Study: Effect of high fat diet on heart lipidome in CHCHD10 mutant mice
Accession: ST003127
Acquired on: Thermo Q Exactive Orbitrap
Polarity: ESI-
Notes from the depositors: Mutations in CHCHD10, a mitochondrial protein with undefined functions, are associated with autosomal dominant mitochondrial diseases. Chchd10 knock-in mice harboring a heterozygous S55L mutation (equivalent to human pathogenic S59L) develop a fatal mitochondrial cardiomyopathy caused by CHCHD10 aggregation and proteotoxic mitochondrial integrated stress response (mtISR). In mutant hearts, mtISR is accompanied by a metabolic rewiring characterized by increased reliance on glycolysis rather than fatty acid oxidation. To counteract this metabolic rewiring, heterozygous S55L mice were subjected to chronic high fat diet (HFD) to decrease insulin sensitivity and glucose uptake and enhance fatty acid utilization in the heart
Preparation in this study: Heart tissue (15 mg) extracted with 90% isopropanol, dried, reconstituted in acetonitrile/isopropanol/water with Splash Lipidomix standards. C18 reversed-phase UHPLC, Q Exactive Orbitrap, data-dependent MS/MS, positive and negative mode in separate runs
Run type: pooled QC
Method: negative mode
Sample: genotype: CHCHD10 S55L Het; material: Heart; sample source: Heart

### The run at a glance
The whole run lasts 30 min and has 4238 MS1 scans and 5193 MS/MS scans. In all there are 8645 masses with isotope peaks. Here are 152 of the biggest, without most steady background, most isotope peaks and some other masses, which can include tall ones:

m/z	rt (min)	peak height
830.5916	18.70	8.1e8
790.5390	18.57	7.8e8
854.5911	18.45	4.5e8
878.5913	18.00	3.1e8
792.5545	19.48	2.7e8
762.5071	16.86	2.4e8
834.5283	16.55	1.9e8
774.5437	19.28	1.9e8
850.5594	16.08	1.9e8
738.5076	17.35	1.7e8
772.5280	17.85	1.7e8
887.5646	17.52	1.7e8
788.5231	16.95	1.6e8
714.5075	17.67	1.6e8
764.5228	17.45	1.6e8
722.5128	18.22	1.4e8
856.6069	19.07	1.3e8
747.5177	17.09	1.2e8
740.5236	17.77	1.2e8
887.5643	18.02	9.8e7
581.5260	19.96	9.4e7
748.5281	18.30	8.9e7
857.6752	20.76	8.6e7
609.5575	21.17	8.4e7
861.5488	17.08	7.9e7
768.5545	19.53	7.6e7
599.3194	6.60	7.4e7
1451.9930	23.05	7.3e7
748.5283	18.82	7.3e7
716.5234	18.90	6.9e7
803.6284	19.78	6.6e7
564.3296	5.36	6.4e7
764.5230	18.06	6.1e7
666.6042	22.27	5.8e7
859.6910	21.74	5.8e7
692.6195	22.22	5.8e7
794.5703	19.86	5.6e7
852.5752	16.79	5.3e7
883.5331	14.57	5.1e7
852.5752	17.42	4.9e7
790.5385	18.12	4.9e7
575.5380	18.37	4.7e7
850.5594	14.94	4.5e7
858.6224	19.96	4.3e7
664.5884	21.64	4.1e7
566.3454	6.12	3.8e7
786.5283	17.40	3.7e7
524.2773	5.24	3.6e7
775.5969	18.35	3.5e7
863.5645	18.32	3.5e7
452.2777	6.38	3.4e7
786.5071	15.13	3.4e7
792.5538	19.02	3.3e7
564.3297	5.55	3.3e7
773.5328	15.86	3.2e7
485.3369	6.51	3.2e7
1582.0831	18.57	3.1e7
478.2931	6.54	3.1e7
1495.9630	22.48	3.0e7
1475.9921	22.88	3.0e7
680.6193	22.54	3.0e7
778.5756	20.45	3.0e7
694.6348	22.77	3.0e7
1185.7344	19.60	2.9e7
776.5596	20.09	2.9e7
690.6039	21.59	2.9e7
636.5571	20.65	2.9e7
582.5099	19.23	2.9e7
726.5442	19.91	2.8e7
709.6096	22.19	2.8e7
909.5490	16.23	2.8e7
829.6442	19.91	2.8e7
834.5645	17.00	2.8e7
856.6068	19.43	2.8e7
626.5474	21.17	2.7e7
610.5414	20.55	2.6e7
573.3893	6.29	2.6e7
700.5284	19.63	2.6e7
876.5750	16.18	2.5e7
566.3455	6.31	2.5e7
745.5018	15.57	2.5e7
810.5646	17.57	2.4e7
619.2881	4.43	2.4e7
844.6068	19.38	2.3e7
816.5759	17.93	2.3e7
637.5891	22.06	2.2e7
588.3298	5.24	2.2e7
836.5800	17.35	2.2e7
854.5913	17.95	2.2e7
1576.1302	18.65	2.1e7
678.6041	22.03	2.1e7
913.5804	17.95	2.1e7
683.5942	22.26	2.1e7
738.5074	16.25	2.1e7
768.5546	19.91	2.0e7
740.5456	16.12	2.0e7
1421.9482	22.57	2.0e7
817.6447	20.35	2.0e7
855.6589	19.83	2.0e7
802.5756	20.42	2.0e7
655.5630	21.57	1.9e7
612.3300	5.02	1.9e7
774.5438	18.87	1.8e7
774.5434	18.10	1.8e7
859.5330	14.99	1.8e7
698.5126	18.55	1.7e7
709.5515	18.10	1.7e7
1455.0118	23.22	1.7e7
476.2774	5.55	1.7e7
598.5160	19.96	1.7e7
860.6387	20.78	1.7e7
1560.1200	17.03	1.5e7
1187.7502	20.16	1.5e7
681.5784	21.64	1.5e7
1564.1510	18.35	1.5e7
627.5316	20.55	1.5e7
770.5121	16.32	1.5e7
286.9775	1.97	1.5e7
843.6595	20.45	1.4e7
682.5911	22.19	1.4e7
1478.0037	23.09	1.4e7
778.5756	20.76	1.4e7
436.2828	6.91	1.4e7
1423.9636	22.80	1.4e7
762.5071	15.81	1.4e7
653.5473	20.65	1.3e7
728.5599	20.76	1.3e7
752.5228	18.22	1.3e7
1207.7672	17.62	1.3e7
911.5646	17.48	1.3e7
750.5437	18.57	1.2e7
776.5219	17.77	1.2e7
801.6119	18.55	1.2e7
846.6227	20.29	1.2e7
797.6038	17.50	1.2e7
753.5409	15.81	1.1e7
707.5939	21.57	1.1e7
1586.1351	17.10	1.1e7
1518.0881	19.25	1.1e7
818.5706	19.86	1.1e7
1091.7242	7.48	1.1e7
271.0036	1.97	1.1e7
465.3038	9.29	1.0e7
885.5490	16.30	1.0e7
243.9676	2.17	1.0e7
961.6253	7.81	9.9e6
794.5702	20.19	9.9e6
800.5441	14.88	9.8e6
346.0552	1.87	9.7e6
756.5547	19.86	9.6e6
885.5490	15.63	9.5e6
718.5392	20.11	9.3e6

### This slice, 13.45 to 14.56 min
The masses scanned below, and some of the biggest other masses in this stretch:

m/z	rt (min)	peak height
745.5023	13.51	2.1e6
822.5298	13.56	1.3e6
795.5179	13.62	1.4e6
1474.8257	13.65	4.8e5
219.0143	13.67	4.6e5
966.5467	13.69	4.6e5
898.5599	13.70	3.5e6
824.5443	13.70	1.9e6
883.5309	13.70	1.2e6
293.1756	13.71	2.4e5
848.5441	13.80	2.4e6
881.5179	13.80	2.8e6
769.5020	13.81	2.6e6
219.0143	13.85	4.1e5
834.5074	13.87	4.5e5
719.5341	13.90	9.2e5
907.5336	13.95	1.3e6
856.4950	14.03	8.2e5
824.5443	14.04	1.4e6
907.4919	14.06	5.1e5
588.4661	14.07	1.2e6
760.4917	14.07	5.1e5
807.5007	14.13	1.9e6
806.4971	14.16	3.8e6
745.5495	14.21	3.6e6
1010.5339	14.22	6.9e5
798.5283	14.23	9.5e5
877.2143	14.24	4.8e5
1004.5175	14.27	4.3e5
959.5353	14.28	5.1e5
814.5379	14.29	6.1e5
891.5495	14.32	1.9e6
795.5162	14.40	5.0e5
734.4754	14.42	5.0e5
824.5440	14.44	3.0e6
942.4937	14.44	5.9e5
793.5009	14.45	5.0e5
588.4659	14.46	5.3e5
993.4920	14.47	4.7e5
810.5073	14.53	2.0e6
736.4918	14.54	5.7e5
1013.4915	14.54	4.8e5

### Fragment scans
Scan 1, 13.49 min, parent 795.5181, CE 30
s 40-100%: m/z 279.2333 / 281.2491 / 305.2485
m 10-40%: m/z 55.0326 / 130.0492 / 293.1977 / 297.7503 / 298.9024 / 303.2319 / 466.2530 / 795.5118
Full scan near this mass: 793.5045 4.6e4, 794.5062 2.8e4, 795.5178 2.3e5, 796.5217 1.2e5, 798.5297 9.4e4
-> Best ion formula, uncertain: C44H76O10P-.
Peaks:
  m/z 795.5118 C44H76O10P- (precursor)
  m/z 305.2485 C20H33O2-
  m/z 303.2319 C20H31O2-
  m/z 293.1977 C14H29O6-
  m/z 281.2491 C18H33O2-
  m/z 279.2333 C18H31O2-

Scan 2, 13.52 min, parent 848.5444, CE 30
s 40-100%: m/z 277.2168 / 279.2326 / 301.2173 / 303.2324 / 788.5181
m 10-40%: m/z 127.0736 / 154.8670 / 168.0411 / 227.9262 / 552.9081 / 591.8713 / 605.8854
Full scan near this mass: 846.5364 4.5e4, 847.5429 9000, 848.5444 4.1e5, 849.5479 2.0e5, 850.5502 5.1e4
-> phosphatidylcholine; PC 38:7; C46H78NO8P; [M+HCOO]-.
Peaks:
  m/z 303.2324 C20H31O2-
  m/z 301.2173 C20H29O2-
  m/z 279.2326 C18H31O2-
  m/z 277.2168 C18H29O2-

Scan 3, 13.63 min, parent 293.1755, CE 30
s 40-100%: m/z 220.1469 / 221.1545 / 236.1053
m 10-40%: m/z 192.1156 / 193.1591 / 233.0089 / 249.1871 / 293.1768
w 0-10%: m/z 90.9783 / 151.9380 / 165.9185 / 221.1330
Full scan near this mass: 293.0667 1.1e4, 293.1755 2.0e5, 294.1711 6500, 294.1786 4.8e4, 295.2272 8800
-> Composition C17H25O4-; not identified further. Class: Prenol lipids.
Peaks:
  m/z 293.1768 C17H25O4- (precursor)
  m/z 236.1053 C13H16O4-•
  m/z 221.1545 C14H21O2- (C3H4O2 lost)
  m/z 220.1469 C14H20O2-•
  m/z 193.1591 C13H21O- (C4H4O3 lost)
  m/z 192.1156 C12H16O2-•

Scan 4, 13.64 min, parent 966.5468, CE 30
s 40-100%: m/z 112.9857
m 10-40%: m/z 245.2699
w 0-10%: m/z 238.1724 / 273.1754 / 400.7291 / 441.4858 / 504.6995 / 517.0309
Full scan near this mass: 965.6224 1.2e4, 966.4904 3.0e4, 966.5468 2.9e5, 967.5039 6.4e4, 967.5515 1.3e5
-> Best ion formula, uncertain: C52H82NNaO12P-. This ion alone may not settle the call.
Peaks:
  m/z 112.9857 C2H2NaO4-

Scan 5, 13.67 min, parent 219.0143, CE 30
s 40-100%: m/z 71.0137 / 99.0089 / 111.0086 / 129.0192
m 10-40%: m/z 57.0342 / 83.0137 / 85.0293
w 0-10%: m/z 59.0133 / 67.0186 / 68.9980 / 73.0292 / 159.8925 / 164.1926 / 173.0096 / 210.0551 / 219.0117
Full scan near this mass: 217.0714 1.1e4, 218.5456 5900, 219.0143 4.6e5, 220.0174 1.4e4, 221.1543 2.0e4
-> Composition C7H7O8-; not identified further.
Peaks:
  m/z 173.0096 C6H5O6- (CH2O2 lost)
  m/z 129.0192 C5H5O4- (C2H2O4 lost)
  m/z 111.0086 C5H3O3- (C2H4O5 lost)
  m/z 99.0089 C4H3O3- (C3H4O5 lost)
  m/z 85.0293 C4H5O2- (C3H2O6 lost)
  m/z 83.0137 C4H3O2- (C3H4O6 lost)
  m/z 73.0292 C3H5O2- (C4H2O6 lost)
  m/z 71.0137 C3H3O2- (C4H4O6 lost)
  m/z 68.9980 C3HO2- (C4H6O6 lost)
  m/z 67.0186 C4H3O- (C3H4O7 lost)
  m/z 59.0133 C2H3O2- (C5H4O6 lost)
  m/z 57.0342 C3H5O- (C4H2O7 lost)

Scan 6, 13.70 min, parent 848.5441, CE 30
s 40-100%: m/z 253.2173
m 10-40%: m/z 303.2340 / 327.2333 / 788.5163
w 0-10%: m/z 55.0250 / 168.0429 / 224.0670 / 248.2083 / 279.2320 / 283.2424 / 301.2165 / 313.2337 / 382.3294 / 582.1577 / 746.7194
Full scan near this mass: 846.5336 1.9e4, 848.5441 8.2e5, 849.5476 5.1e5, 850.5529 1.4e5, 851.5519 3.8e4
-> Lipid PC 38:7 (C46H78NO8P, [M+HCOO]-); chains and positions are not fixed.
Peaks:
  m/z 327.2333 C22H31O2-
  m/z 301.2165 C20H29O2-
  m/z 283.2424 C21H31-
  m/z 279.2320 C18H31O2-
  m/z 253.2173 C16H29O2-
  m/z 168.0429 C4H11NO4P-

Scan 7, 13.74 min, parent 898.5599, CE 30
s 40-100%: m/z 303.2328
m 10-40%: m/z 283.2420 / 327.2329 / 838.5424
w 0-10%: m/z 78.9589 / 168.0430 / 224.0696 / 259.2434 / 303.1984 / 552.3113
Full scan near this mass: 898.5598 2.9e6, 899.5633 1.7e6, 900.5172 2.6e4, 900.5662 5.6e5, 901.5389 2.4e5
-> Fragments are those of a phosphatidylcholine. Mass fits PC 20:4_22:6, C50H80NO8P, as [M+HCOO]-.
Peaks:
  m/z 327.2329 C22H31O2-
  m/z 303.2328 C20H31O2-
  m/z 283.2420 C21H31-
  m/z 259.2434 C19H31-
  m/z 224.0696 C7H15NO5P-
  m/z 168.0430 C4H11NO4P-
  m/z 78.9589 O3P-

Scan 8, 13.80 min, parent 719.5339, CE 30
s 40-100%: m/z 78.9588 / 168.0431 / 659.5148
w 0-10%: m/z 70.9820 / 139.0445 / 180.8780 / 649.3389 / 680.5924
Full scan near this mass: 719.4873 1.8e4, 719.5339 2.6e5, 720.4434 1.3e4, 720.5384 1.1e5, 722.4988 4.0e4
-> Lipid: SM 32:1;O2 (C37H75N2O6P, [M+HCOO]-).
Peaks:
  m/z 659.5148 C36H72N2O6P- (C2H4O2 lost)
  m/z 168.0431 C4H11NO4P-
  m/z 78.9588 O3P-

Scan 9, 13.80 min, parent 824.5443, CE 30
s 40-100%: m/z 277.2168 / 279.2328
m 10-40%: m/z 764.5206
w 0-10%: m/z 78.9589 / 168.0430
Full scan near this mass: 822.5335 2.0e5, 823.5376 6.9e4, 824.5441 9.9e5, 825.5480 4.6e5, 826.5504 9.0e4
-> Level 3: PC 18:2_18:3 | C44H78NO8P | [M+HCOO]-.
Peaks:
  m/z 764.5206 C43H75NO8P- (C2H4O2 lost)
  m/z 279.2328 C18H31O2-
  m/z 277.2168 C18H29O2-

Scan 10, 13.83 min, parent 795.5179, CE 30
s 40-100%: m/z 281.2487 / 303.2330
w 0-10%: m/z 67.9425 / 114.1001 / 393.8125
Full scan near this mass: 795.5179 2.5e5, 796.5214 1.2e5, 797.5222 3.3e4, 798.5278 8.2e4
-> Best ion formula, uncertain: C44H76O10P-.
Peaks:
  m/z 303.2330 C20H31O2-
  m/z 281.2487 C18H33O2-

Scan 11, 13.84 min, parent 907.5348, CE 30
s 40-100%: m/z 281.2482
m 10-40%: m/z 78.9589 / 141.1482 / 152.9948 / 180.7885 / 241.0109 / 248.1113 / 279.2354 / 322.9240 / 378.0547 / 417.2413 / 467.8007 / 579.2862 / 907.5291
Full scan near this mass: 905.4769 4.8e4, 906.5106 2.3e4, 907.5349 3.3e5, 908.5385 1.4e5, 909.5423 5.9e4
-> Ion C49H80O13P-, likely [M-H]- of C49H81O13P; structure open. Class: Glycerophospholipids.
Peaks:
  m/z 907.5291 C49H80O13P- (precursor)
  m/z 417.2413 C21H38O6P-
  m/z 281.2482 C18H33O2-
  m/z 241.0109 C6H10O8P-
  m/z 152.9948 C3H6O5P-
  m/z 78.9589 O3P-

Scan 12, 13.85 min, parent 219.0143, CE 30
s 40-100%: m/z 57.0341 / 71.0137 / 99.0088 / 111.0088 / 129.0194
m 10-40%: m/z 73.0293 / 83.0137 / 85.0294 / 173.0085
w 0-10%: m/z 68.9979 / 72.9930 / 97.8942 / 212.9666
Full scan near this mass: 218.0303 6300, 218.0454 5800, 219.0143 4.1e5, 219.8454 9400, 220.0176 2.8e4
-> Composition C7H7O8-; not identified further.
Peaks:
  m/z 173.0085 C6H5O6- (CH2O2 lost)
  m/z 129.0194 C5H5O4- (C2H2O4 lost)
  m/z 111.0088 C5H3O3- (C2H4O5 lost)
  m/z 99.0088 C4H3O3- (C3H4O5 lost)
  m/z 85.0294 C4H5O2- (C3H2O6 lost)
  m/z 83.0137 C4H3O2- (C3H4O6 lost)
  m/z 73.0293 C3H5O2- (C4H2O6 lost)
  m/z 72.9930 C2HO3- (C5H6O5 lost)
  m/z 71.0137 C3H3O2- (C4H4O6 lost)
  m/z 68.9979 C3HO2- (C4H6O6 lost)
  m/z 57.0341 C3H5O- (C4H2O7 lost)

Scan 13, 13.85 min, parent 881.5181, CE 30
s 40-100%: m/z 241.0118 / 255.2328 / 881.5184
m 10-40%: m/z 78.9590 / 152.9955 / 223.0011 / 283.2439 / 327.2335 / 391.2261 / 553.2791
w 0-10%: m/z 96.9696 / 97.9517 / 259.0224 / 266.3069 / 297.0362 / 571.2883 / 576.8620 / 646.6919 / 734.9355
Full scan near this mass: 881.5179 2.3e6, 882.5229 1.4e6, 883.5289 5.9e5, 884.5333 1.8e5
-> [M-H]- of PI 16:0_22:6, C47H79O13P (rule-based lipid annotation).
Peaks:
  m/z 881.5184 C47H78O13P- (precursor)
  m/z 553.2791 C25H46O11P-
  m/z 391.2261 C19H36O6P-
  m/z 327.2335 C22H31O2-
  m/z 283.2439 C21H31-
  m/z 259.0224 C6H12O9P-
  m/z 255.2328 C16H31O2-
  m/z 241.0118 C6H10O8P-
  m/z 223.0011 C6H8O7P-
  m/z 152.9955 C3H6O5P-
  m/z 96.9696 H2O4P-
  m/z 78.9590 O3P-

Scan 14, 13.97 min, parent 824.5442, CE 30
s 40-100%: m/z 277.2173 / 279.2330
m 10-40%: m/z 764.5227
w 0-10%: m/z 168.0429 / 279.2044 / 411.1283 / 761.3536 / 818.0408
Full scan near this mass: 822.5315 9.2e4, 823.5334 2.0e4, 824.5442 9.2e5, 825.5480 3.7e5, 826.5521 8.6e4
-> Level 3: PC 18:2_18:3 | C44H78NO8P | [M+HCOO]-.
Peaks:
  m/z 764.5227 C43H75NO8P- (C2H4O2 lost)
  m/z 279.2330 C18H31O2-
  m/z 277.2173 C18H29O2-

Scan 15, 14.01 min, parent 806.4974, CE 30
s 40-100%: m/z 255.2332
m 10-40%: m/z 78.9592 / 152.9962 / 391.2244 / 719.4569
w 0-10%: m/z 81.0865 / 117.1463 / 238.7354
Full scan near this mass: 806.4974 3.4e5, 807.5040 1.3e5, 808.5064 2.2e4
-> Tentative: PS 38:6 (C44H74NO10P, [M-H]-). Class: phosphatidylserine.
Peaks:
  m/z 391.2244 C19H36O6P-
  m/z 255.2332 C16H31O2-
  m/z 152.9962 C3H6O5P-
  m/z 78.9592 O3P-

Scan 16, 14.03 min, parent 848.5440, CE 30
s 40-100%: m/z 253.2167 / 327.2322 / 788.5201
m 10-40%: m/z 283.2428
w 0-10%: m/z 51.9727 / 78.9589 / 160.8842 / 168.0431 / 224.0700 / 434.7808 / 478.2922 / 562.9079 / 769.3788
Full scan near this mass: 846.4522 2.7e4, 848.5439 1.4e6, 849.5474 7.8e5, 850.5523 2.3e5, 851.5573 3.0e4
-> Level 3: PC 16:1_22:6 | C46H78NO8P | [M+HCOO]-.
Peaks:
  m/z 478.2922 C23H45NO7P-
  m/z 327.2322 C22H31O2-
  m/z 283.2428 C21H31-
  m/z 253.2167 C16H29O2-
  m/z 224.0700 C7H15NO5P-
  m/z 168.0431 C4H11NO4P-
  m/z 78.9589 O3P-

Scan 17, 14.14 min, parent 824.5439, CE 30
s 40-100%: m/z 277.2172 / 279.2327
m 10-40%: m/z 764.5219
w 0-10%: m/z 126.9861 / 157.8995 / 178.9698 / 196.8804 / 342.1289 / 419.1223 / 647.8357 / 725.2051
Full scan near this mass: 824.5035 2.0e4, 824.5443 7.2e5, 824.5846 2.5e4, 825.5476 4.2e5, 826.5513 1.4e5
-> The fragments point to phosphatidylcholine: PC 18:2_18:3, C44H78NO8P, [M+HCOO]-.
Peaks:
  m/z 764.5219 C43H75NO8P- (C2H4O2 lost)
  m/z 342.1289 C26H16N-
  m/z 279.2327 C18H31O2-
  m/z 277.2172 C18H29O2-

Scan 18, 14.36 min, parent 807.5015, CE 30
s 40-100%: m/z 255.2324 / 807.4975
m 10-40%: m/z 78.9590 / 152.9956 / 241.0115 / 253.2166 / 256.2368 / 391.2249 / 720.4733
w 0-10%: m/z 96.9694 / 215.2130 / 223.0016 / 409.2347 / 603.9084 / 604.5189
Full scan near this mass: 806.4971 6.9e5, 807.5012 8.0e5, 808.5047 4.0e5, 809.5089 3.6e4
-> Fragments are those of a phosphatidylinositol. Mass fits PI 16:0_16:1, C41H77O13P, as [M-H]-.
Peaks:
  m/z 807.4975 C41H76O13P- (precursor)
  m/z 409.2347 C19H38O7P-
  m/z 391.2249 C19H36O6P-
  m/z 255.2324 C16H31O2-
  m/z 253.2166 C16H29O2-
  m/z 241.0115 C6H10O8P-
  m/z 152.9956 C3H6O5P-
  m/z 96.9694 H2O4P-
  m/z 78.9590 O3P-

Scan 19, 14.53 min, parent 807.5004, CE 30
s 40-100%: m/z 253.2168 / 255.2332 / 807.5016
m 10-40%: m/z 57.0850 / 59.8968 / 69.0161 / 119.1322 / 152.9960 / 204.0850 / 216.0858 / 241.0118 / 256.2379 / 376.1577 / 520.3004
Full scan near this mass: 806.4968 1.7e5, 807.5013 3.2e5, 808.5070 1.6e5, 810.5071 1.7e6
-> phosphatidylinositol; PI 16:0_16:1; C41H77O13P; [M-H]-.
Peaks:
  m/z 807.5016 C41H76O13P- (precursor)
  m/z 255.2332 C16H31O2-
  m/z 253.2168 C16H29O2-
  m/z 241.0118 C6H10O8P-
  m/z 152.9960 C3H6O5P-

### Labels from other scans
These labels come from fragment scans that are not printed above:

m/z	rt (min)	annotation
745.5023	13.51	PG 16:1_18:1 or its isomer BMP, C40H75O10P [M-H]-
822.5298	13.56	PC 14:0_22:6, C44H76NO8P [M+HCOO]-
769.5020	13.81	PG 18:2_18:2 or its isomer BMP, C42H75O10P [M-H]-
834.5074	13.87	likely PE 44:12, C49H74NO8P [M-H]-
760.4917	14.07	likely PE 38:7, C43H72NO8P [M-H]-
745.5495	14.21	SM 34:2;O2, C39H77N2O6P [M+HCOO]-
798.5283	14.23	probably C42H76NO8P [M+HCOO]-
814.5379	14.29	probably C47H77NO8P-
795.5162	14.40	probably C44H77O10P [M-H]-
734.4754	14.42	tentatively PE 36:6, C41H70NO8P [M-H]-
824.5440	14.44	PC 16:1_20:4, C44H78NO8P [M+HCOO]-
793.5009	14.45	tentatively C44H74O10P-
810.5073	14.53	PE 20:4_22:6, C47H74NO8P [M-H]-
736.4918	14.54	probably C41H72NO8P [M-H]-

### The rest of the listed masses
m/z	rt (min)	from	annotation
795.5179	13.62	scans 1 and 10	tentatively C44H76O10P-
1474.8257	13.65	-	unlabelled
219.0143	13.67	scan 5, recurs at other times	C7H7O8- (perhaps background, or a peak's tail)
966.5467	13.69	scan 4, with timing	probably [M+HCOO+HCOONa]- of the molecule that gives 898.5599 (PC 20:4_22:6)
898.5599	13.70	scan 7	PC 20:4_22:6, C50H80NO8P [M+HCOO]-
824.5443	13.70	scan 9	PC 18:2_18:3, C44H78NO8P [M+HCOO]-
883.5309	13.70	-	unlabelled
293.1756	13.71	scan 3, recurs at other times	C17H25O4- (perhaps background, or a peak's tail)
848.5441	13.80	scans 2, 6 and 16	PC 38:7, C46H78NO8P [M+HCOO]-
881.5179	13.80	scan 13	PI 16:0_22:6, C47H79O13P [M-H]-
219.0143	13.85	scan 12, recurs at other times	C7H7O8- (perhaps background, or a peak's tail)
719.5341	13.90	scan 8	SM 32:1;O2, C37H75N2O6P [M+HCOO]-
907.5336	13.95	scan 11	probably C49H81O13P [M-H]-
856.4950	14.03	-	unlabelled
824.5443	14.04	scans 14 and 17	PC 18:2_18:3, C44H78NO8P [M+HCOO]-
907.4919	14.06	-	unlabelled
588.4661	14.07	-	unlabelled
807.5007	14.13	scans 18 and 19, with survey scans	probably an isotope peak of 806.4971, and not the ion that its scan alone suggests
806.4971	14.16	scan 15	tentatively PS 38:6 or an isomer, C44H74NO10P [M-H]-
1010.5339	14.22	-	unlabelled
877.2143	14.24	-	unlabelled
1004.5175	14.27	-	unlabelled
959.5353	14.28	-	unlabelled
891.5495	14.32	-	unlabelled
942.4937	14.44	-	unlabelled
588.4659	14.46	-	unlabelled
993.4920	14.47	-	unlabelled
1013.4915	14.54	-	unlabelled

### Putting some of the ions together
- At 13.70 min, 2 masses probably come from one molecule, PC 20:4_22:6 (C50H80NO8P): 898.5599 [M+HCOO]- and 966.5467 [M+HCOO+HCOONa]-.